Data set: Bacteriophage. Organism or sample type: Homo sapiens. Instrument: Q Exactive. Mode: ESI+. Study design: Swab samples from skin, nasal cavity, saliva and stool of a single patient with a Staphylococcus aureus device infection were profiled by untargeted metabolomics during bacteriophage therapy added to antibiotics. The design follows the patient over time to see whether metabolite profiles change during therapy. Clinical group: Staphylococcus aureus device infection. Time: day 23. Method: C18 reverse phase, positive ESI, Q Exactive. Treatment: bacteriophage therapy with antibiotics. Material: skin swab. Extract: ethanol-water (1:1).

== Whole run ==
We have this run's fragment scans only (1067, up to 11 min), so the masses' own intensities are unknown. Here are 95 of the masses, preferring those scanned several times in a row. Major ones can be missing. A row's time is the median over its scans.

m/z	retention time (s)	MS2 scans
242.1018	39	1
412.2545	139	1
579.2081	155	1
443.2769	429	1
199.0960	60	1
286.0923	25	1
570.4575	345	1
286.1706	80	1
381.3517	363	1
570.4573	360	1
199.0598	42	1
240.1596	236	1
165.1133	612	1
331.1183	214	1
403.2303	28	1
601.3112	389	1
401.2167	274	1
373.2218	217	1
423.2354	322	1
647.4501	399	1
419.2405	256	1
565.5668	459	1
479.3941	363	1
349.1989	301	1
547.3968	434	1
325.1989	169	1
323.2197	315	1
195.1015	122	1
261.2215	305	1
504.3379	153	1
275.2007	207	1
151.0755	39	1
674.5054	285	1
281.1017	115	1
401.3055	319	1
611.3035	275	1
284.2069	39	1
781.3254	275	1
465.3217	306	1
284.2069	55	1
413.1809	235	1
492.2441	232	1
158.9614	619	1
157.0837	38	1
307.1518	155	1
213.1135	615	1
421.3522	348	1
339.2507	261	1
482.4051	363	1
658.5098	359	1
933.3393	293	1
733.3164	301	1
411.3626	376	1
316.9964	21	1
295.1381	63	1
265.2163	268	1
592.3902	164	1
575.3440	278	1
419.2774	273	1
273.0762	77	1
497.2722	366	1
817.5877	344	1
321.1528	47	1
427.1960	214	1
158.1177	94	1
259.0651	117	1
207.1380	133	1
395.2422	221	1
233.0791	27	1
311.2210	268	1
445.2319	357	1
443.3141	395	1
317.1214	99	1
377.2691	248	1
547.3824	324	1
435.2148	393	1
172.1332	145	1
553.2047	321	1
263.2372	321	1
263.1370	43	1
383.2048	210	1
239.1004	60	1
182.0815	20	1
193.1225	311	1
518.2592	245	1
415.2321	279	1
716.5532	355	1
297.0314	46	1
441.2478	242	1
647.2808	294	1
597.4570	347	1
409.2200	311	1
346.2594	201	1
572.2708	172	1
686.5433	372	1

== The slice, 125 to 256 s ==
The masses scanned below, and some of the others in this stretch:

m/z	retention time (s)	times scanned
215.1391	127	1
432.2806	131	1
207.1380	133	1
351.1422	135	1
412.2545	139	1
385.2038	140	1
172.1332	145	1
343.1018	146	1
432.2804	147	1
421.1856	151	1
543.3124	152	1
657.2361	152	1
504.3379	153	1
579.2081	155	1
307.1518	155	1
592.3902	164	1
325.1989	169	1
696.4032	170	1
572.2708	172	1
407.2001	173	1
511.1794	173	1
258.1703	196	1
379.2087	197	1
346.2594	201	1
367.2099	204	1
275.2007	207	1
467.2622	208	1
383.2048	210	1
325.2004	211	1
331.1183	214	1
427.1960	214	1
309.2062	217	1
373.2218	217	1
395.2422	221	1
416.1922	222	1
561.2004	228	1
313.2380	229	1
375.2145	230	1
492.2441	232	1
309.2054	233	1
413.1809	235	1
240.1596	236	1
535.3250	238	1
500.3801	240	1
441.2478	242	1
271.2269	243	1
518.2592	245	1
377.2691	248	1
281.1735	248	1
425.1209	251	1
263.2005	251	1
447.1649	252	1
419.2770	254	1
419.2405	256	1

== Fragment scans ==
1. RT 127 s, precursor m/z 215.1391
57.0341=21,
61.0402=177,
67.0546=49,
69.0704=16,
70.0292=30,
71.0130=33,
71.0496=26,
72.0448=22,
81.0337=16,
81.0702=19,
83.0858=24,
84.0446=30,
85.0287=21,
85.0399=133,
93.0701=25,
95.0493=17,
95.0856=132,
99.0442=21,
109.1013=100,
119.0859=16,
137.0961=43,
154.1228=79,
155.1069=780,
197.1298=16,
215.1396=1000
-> [M+H]+ of C10H18N2O3; best candidate, uncertain: Dethiobiotin, CC1NC(=O)NC1CCCCCC(=O)O. Confidence 0.59.
Peaks: 67.0546 C5H7+ | 71.0130 C3H3O2+ | 85.0399 C3H5N2O+ | 95.0856 C7H11+ | 109.1013 C8H13+ | 137.0961 C9H13O+ loss of CH6N2O2 | 154.1228 C9H16NO+ loss of CH3NO2 | 155.1069 C9H15O2+ loss of CH4N2O | 215.1396 precursor
Structure candidates for C10H18N2O3 [M+H]+, most likely first: Dethiobiotin, CC1NC(=O)NC1CCCCCC(=O)O (59%) | other (41%)

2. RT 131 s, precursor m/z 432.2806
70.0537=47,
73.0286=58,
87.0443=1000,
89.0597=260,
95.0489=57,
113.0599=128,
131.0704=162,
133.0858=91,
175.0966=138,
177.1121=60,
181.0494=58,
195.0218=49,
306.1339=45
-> [M+NH4]+ of C18H38O10, probably Nonaethylene glycol, OCCOCCOCCOCCOCCOCCOCCOCCOCCO. Confidence 0.77. Likely class: Organooxygen compounds.
Peaks: 73.0286 C3H5O2+ | 87.0443 C4H7O2+ | 89.0597 C4H9O2+ from *CCOCCO | 95.0489 C6H7O+ | 113.0599 C6H9O2+ | 131.0704 C6H11O3+ | 133.0858 C6H13O3+ from *CCOCCOCCO | 175.0966 C8H15O4+ | 177.1121 C8H17O4+ from *CCOCCOCCOCCO | 181.0494 C9H9O4+
Structure candidates for C18H38O10 [M+NH4]+, most likely first: Nonaethylene glycol, OCCOCCOCCOCCOCCOCCOCCOCCOCCO (77%) | other (23%)

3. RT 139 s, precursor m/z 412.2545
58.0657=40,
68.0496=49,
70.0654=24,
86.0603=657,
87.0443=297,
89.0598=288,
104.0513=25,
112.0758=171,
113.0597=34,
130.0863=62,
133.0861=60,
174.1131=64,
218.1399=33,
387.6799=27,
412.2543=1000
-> Ion formula C18H38NO9+; adduct and structure open. Another ion of the same compound would help confirm this. Confidence 0.91.
Peaks: 58.0657 C3H8N+ | 68.0496 C4H6N+ | 86.0603 C4H8NO+ | 87.0443 C4H7O2+ | 89.0598 C4H9O2+ | 112.0758 C6H10NO+ | 113.0597 C6H9O2+ | 130.0863 C6H12NO2+ | 133.0861 C6H13O3+ | 174.1131 C8H16NO3+ | 218.1399 C10H20NO4+ | 412.2543 precursor

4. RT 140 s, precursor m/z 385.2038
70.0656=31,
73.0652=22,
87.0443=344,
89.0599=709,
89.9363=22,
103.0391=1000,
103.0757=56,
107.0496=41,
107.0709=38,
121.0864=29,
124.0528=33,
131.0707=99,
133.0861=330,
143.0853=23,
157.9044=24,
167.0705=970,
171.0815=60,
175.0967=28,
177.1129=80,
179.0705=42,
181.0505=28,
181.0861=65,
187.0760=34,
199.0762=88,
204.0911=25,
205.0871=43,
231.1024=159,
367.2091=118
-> By mass alone: 167.0705 C9H11O3+, 133.0861 C6H13O3+, 131.0707 C6H11O3+, 103.0757 C5H11O2+, 103.0391 C4H7O3+, 89.0599 C4H9O2+, 87.0443 C4H7O2+.

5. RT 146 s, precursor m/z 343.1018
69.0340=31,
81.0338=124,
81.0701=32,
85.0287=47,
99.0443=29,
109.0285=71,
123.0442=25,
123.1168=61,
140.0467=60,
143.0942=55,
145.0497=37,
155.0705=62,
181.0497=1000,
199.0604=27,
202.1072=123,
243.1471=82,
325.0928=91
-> Tentatively COc1cc(C(=O)OCC2OC(O)C(O)C(O)C2O)cc(OC)c1O or a related isomer (C15H20O10, [M+H-H2O]+). Confidence 0.57. Likely class: Tannins.
Peaks: 81.0338 C5H5O+ | 85.0287 C4H5O2+ | 109.0285 C6H5O2+ | 123.1168 C9H15+ | 155.0705 C8H11O3+ | 181.0497 C9H9O4+ | 325.0928 C15H17O8+ loss of H2O

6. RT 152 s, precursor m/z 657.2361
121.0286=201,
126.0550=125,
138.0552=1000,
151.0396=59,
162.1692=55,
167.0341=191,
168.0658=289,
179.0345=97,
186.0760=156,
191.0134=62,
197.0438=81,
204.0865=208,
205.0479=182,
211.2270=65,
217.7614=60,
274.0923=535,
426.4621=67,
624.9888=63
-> Ion formula C25H41N2O18+; adduct and structure open. Confidence 1.00. Likely class: Organooxygen compounds.
Peaks: 121.0286 C7H5O2+ | 126.0550 C6H8NO2+ | 138.0552 C7H8NO2+ | 151.0396 C8H7O3+ | 167.0341 C8H7O4+ | 168.0658 C8H10NO3+ | 179.0345 C9H7O4+ | 186.0760 C8H12NO4+ | 197.0438 C9H9O5+ | 204.0865 C8H14NO5+ | 274.0923 C11H16NO7+

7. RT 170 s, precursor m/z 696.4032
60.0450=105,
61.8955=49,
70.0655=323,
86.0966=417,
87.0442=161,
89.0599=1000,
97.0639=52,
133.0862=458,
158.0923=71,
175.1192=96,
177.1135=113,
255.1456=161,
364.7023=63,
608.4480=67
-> Ion C31H54N9O9+, likely [M+H]+ of C31H53N9O9; structure open. Confidence 0.91. Likely class: Polypeptides. A better scan would help confirm this.
Peaks: 60.0450 C2H6NO+ | 70.0655 C4H8N+ | 86.0966 C5H12N+ | 87.0442 C4H7O2+ | 158.0923 C6H12N3O2+ | 175.1192 C6H15N4O2+ | 255.1456 C11H19N4O3+

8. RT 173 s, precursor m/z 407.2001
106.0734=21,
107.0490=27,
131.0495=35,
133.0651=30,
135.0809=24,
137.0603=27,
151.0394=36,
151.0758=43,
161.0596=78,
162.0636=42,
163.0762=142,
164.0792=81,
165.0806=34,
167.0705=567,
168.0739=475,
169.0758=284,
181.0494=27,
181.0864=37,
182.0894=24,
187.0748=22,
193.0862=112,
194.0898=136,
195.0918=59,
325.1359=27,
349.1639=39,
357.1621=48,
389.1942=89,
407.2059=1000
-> By mass alone: 167.0705 C9H11O3+, 151.0758 C9H11O2+.

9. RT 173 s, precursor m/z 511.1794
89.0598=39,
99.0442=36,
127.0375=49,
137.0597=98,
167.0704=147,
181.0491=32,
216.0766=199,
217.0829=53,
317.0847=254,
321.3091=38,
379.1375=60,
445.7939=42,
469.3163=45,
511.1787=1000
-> Ion C22H32NaO12+, likely [M+Na]+ of C22H32O12; structure open. Confidence 0.92. Likely class: Organooxygen compounds.
Peaks: 89.0598 C4H9O2+ | 99.0442 C5H7O2+ | 127.0375 C4H8NaO3+ | 137.0597 C8H9O2+ | 167.0704 C9H11O3+ | 181.0491 C9H9O4+ | 216.0766 C11H13NaO3+• | 317.0847 C11H18NaO9+ | 379.1375 C17H24NaO8+ | 511.1787 precursor
Structure candidates for C22H32O12 [M+Na]+, most likely first: C=CCc1cc(OC)c(OC2OC(COC3OCC(O)(CO)C3O)C(O)C(O)C2O)c(OC)c1 (in silico) (6%) | CC=Cc1cc(OC)c(OC2OC(COC3OCC(O)C(O)C3O)C(O)C(O)C2O)c(OC)c1 (4%) | other (90%)

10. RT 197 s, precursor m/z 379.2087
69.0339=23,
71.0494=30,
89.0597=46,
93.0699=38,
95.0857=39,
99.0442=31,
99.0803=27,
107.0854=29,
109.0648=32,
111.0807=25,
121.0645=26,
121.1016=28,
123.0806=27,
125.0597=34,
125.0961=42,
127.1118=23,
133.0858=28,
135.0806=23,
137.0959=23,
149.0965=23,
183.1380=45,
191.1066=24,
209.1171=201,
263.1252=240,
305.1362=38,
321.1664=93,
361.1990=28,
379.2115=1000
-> Ion formula probably C19H32NaO6+. A better scan would help confirm this. Confidence 0.81.
Peaks: 69.0339 C4H5O+ | 71.0494 C4H7O+ | 89.0597 C4H9O2+ | 93.0699 C7H9+ | 95.0857 C7H11+ | 99.0442 C5H7O2+ | 99.0803 C6H11O+ | 107.0854 C8H11+ | 109.0648 C7H9O+ | 111.0807 C7H11O+ | 121.0645 C8H9O+ | 121.1016 C9H13+ | 123.0806 C8H11O+ | 125.0597 C7H9O2+ | 125.0961 C8H13O+ | 127.1118 C8H15O+ | 133.0858 C6H13O3+ | 135.0806 C9H11O+ | 137.0959 C9H13O+ | 149.0965 C10H13O+ | 183.1380 C11H19O2+ | 191.1066 C12H15O2+ | 209.1171 C12H17O3+ | 263.1252 C13H20NaO4+ | 305.1362 C15H22NaO5+ loss of C4H10O | 361.1990 C19H30NaO5+ loss of H2O | 379.2115 precursor

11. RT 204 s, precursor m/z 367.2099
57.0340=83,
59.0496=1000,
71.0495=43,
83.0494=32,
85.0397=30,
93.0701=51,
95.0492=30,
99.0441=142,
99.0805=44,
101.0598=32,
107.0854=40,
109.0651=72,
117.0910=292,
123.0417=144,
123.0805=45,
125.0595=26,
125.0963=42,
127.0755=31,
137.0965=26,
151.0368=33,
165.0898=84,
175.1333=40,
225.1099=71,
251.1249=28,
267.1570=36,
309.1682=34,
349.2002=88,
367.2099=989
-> By mass alone: 117.0910 C6H13O2+, 109.0651 C7H9O+, 99.0441 C5H7O2+, 93.0701 C7H9+, 59.0496 C3H7O+, 57.0340 C3H5O+.

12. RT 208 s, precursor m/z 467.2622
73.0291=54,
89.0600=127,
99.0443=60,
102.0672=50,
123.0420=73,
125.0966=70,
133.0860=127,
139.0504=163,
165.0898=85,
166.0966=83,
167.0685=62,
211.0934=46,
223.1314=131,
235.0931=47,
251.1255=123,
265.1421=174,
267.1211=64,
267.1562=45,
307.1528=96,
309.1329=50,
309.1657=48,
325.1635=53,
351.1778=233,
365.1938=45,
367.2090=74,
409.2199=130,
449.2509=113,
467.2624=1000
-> Ion C23H40NaO8+, likely [M+Na]+ of C23H40O8; structure open. Confidence 0.80.
Peaks: 73.0291 C3H5O2+ | 89.0600 C4H9O2+ | 99.0443 C5H7O2+ | 123.0420 C5H8NaO2+ | 125.0966 C8H13O+ | 133.0860 C6H13O3+ | 165.0898 C8H14NaO2+ | 167.0685 C7H12NaO3+ | 211.0934 C9H16NaO4+ | 223.1314 C11H20NaO3+ | 251.1255 C12H20NaO4+ | 265.1421 C13H22NaO4+ | 267.1211 C12H20NaO5+ | 267.1562 C13H24NaO4+ | 307.1528 C15H24NaO5+ | 325.1635 C15H26NaO6+ | 351.1778 C17H28NaO6+ | 365.1938 C18H30NaO6+ | 367.2090 C18H32NaO6+ | 409.2199 C20H34NaO7+ loss of C3H6O | 449.2509 C23H38NaO7+ loss of H2O | 467.2624 precursor

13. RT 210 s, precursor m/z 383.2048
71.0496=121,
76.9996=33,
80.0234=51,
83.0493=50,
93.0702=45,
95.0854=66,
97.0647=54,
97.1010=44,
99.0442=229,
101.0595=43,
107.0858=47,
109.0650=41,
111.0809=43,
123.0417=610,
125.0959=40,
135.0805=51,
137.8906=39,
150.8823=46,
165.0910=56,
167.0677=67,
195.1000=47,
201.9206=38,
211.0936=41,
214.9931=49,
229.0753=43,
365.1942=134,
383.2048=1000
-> Ion formula probably C18H32NaO7+. Another ion of the same compound would help confirm this. Confidence 0.73.
Peaks: 71.0496 C4H7O+ | 76.9996 C3H2NaO+ | 83.0493 C5H7O+ | 93.0702 C7H9+ | 95.0854 C7H11+ | 97.0647 C6H9O+ | 97.1010 C7H13+ | 99.0442 C5H7O2+ | 101.0595 C5H9O2+ | 107.0858 C8H11+ | 109.0650 C7H9O+ | 111.0809 C7H11O+ | 123.0417 C5H8NaO2+ | 125.0959 C8H13O+ | 135.0805 C9H11O+ | 165.0910 C10H13O2+ | 167.0677 C7H12NaO3+ | 195.1000 C9H16NaO3+ | 211.0936 C9H16NaO4+ | 365.1942 C18H30NaO6+ loss of H2O | 383.2048 precursor

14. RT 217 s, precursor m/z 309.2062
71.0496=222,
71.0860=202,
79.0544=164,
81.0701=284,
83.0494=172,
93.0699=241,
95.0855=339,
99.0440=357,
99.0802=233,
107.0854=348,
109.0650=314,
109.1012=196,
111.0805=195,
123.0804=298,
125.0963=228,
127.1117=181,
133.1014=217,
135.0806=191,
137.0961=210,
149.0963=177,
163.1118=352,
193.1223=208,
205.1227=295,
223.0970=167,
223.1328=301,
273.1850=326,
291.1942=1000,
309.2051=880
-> Ion formula C18H29O4+; adduct and structure open. Confidence 1.00.
Peaks: 71.0496 C4H7O+ | 71.0860 C5H11+ | 79.0544 C6H7+ | 81.0701 C6H9+ | 83.0494 C5H7O+ | 93.0699 C7H9+ | 95.0855 C7H11+ | 99.0440 C5H7O2+ | 99.0802 C6H11O+ | 107.0854 C8H11+ | 109.0650 C7H9O+ | 109.1012 C8H13+ | 111.0805 C7H11O+ | 123.0804 C8H11O+ | 125.0963 C8H13O+ | 127.1117 C8H15O+ | 133.1014 C10H13+ | 135.0806 C9H11O+ | 137.0961 C9H13O+ | 149.0963 C10H13O+ | 163.1118 C11H15O+ | 193.1223 C12H17O2+ | 205.1227 C13H17O2+ | 223.0970 C12H15O4+ loss of C6H14 | 223.1328 C13H19O3+ loss of C5H10O | 273.1850 C18H25O2+ loss of 2 H2O | 309.2051 precursor

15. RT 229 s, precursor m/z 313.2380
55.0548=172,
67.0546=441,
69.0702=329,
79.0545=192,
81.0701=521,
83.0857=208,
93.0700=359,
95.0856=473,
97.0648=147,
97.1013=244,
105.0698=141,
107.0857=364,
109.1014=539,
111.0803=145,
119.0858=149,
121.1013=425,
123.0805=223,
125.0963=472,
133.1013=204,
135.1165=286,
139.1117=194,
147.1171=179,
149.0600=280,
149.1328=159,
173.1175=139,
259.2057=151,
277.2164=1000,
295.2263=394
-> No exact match. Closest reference: FA 18:2;O3 ([M+H-H2O]+ 311.2217), shifted by +2.0157 (+H2). That gives C18H33O4+. Probably two more hydrogens (a reduced form); the site is not known. The scaffold is a hypothesis.
Peaks: 55.0548 C4H7+ | 67.0546 C5H7+ | 69.0702 C5H9+ | 79.0545 C6H7+ | 81.0701 C6H9+ | 83.0857 C6H11+ | 93.0700 C7H9+ | 95.0856 C7H11+ | 97.0648 C6H9O+ | 97.1013 C7H13+ | 105.0698 C8H9+ | 107.0857 C8H11+ | 109.1014 C8H13+ | 111.0803 C7H11O+ | 119.0858 C9H11+ | 121.1013 C9H13+ | 123.0805 C8H11O+ | 125.0963 C8H13O+ | 133.1013 C10H13+ | 135.1165 C10H15+ | 139.1117 C9H15O+ | 147.1171 C11H15+ | 149.1328 C11H17+ | 259.2057 C18H27O+ loss of 3 H2O | 277.2164 C18H29O2+ loss of 2 H2O | 295.2263 C18H31O3+ loss of H2O

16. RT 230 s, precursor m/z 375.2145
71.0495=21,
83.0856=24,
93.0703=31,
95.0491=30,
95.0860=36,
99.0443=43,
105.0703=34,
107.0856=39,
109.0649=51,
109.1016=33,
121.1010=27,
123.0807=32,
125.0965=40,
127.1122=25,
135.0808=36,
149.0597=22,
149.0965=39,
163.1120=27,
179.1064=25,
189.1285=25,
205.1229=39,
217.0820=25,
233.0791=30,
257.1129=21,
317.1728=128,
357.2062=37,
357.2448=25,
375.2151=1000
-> Ion C20H32NaO5+, likely [M+Na]+ of C20H32O5; structure open. Confidence 0.93.
Peaks: 71.0495 C4H7O+ | 83.0856 C6H11+ | 93.0703 C7H9+ | 95.0491 C6H7O+ | 95.0860 C7H11+ | 99.0443 C5H7O2+ | 105.0703 C8H9+ | 107.0856 C8H11+ | 109.0649 C7H9O+ | 109.1016 C8H13+ | 121.1010 C9H13+ | 123.0807 C8H11O+ | 125.0965 C8H13O+ | 127.1122 C8H15O+ | 135.0808 C9H11O+ | 149.0597 C9H9O2+ | 149.0965 C10H13O+ | 163.1120 C11H15O+ | 179.1064 C11H15O2+ | 189.1285 C13H17O+ | 205.1229 C13H17O2+ | 233.0791 C11H14NaO4+ | 317.1728 C17H26NaO4+ loss of C3H6O | 375.2151 precursor
Structure candidates for C20H32O5 [M+Na]+, most likely first: Neorustmicin D, CCC1OC(=O)C(C)C(O)C(=O)CC(C)=CC(C)C(O)C(C)=CC1C (9%) | Thromboxane A2, CCCCCC(O)C=CC1OC2CC(O2)C1CC=CCCCC(=O)O (5%) | other (86%)

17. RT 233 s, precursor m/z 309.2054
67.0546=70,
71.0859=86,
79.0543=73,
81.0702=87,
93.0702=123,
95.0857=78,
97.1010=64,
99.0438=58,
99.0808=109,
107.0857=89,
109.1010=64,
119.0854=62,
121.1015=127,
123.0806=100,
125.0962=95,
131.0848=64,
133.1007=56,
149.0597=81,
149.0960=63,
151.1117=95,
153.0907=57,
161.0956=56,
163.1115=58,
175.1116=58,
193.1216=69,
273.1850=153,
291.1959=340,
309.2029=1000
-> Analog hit: FA 18:3;O2 | [M+H-H2O]+ | delta +15.9949 | +O. Ion formula C18H29O4+. Treat the relationship as a lead only.
Peaks: 67.0546 C5H7+ | 79.0543 C6H7+ | 81.0702 C6H9+ | 93.0702 C7H9+ | 95.0857 C7H11+ | 97.1010 C7H13+ | 99.0438 C5H7O2+ | 99.0808 C6H11O+ | 107.0857 C8H11+ | 109.1010 C8H13+ | 119.0854 C9H11+ | 121.1015 C9H13+ | 123.0806 C8H11O+ | 125.0962 C8H13O+ | 131.0848 C10H11+ | 133.1007 C10H13+ | 149.0960 C10H13O+ | 151.1117 C10H15O+ | 153.0907 C9H13O2+ | 161.0956 C11H13O+ | 163.1115 C11H15O+ | 175.1116 C12H15O+ | 193.1216 C12H17O2+ | 291.1959 C18H27O3+ loss of H2O | 309.2029 precursor

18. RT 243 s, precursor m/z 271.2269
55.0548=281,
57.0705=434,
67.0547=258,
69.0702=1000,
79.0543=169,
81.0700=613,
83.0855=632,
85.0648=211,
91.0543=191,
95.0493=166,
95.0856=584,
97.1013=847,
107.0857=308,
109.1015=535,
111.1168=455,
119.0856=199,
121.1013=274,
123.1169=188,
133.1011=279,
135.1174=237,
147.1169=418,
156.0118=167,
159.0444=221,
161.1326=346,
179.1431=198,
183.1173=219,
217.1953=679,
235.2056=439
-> Level 3: related to the [M+H]+ ion of 16-hydroxypalmitic acid, O=C(O)CCCCCCCCCCCCCCCO, with -H2 (-2.0157 Da). So [M+H]+ of C16H30O3. The link is tentative.
Peaks: 55.0548 C4H7+ | 57.0705 C4H9+ | 67.0547 C5H7+ | 69.0702 C5H9+ | 79.0543 C6H7+ | 81.0700 C6H9+ | 83.0855 C6H11+ | 85.0648 C5H9O+ | 91.0543 C7H7+ | 95.0493 C6H7O+ | 95.0856 C7H11+ | 97.1013 C7H13+ | 107.0857 C8H11+ | 109.1015 C8H13+ | 111.1168 C8H15+ | 119.0856 C9H11+ | 121.1013 C9H13+ | 123.1169 C9H15+ | 133.1011 C10H13+ | 135.1174 C10H15+ | 147.1169 C11H15+ | 217.1953 C16H25+ loss of 3 H2O | 235.2056 C16H27O+ loss of 2 H2O

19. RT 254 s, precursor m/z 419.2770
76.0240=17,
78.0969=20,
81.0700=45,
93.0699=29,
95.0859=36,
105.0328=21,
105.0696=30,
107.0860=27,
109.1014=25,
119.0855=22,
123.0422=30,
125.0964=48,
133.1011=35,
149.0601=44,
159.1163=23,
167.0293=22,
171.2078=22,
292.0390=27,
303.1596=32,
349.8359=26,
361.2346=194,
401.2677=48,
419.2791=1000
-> Tentatively CC1CCC2C3(C)COC(C)(C)OC3CCC2(C)C12CCC(CO)(CCO)O2 or a related isomer (C23H40O5, [M+Na]+). Confidence 0.50.
Peaks: 81.0700 C6H9+ | 93.0699 C7H9+ | 95.0859 C7H11+ | 105.0328 C7H5O+ | 105.0696 C8H9+ | 107.0860 C8H11+ | 109.1014 C8H13+ | 119.0855 C9H11+ | 123.0422 C5H8NaO2+ | 125.0964 C8H13O+ | 133.1011 C10H13+ | 149.0601 C9H9O2+ | 159.1163 C12H15+ | 361.2346 C20H34NaO4+ loss of C3H6O | 401.2677 C23H38NaO4+ loss of H2O | 419.2791 precursor
Structure candidates for C23H40O5 [M+Na]+, most likely first: CC1CCC2C3(C)COC(C)(C)OC3CCC2(C)C12CCC(CO)(CCO)O2 (34%) | CC1(C)OCC(C2(C)CCC3C4(C)CCCC(C)(C)C4C(O)C(O)C3(C)O2)O1 (5%) | other (61%)

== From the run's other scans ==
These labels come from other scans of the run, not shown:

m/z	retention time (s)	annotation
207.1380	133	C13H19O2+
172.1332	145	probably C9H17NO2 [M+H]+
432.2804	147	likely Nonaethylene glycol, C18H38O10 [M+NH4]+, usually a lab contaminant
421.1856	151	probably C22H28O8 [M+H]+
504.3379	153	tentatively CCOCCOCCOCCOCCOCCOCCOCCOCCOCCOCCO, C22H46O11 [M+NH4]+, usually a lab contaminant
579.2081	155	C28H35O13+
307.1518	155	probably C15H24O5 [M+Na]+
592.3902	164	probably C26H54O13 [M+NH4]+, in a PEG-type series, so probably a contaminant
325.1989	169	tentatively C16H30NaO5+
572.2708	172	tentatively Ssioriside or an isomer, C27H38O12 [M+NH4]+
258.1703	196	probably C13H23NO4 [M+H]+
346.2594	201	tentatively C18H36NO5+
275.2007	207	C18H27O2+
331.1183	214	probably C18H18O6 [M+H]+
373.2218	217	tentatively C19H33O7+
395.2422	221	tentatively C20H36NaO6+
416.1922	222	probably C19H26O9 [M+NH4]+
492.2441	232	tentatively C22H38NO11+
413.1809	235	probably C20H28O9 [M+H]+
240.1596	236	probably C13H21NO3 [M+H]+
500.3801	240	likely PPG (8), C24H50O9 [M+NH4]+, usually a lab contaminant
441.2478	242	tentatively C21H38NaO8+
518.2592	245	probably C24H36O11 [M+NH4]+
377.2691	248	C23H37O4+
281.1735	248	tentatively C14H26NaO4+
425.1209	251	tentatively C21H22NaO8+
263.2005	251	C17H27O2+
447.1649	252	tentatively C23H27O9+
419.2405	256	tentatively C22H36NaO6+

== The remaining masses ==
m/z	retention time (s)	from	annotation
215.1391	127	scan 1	tentatively Dethiobiotin, C10H18N2O3 [M+H]+
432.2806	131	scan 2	likely Nonaethylene glycol, C18H38O10 [M+NH4]+, usually a lab contaminant
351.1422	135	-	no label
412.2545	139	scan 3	probably C18H38NO9+
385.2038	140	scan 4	no label
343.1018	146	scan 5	tentatively COc1cc(C(=O)OCC2OC(O)C(O)C(O)C2O)cc(OC)c1O or an isomer, C15H20O10 [M+H-H2O]+
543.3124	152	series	likely a PEG-type polymer or detergent, in a series 44.026 Da apart in neutral mass
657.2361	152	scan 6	C25H41N2O18+
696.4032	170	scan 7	probably C31H53N9O9 [M+H]+
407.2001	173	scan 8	no label
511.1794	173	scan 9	probably C22H32O12 [M+Na]+
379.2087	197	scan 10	tentatively C19H32NaO6+
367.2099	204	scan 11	no label
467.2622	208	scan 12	probably C23H40O8 [M+Na]+
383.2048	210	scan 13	tentatively C18H32NaO7+
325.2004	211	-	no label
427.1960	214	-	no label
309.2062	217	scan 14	C18H29O4+
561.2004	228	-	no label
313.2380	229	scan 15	C18H33O4+
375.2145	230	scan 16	probably C20H32O5 [M+Na]+
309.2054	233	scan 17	C18H29O4+
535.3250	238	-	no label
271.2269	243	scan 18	probably C16H30O3 [M+H]+
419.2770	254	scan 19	tentatively CC1CCC2C3(C)COC(C)(C)OC3CCC2(C)C12CCC(CO)(CCO)O2 or an isomer, C23H40O5 [M+Na]+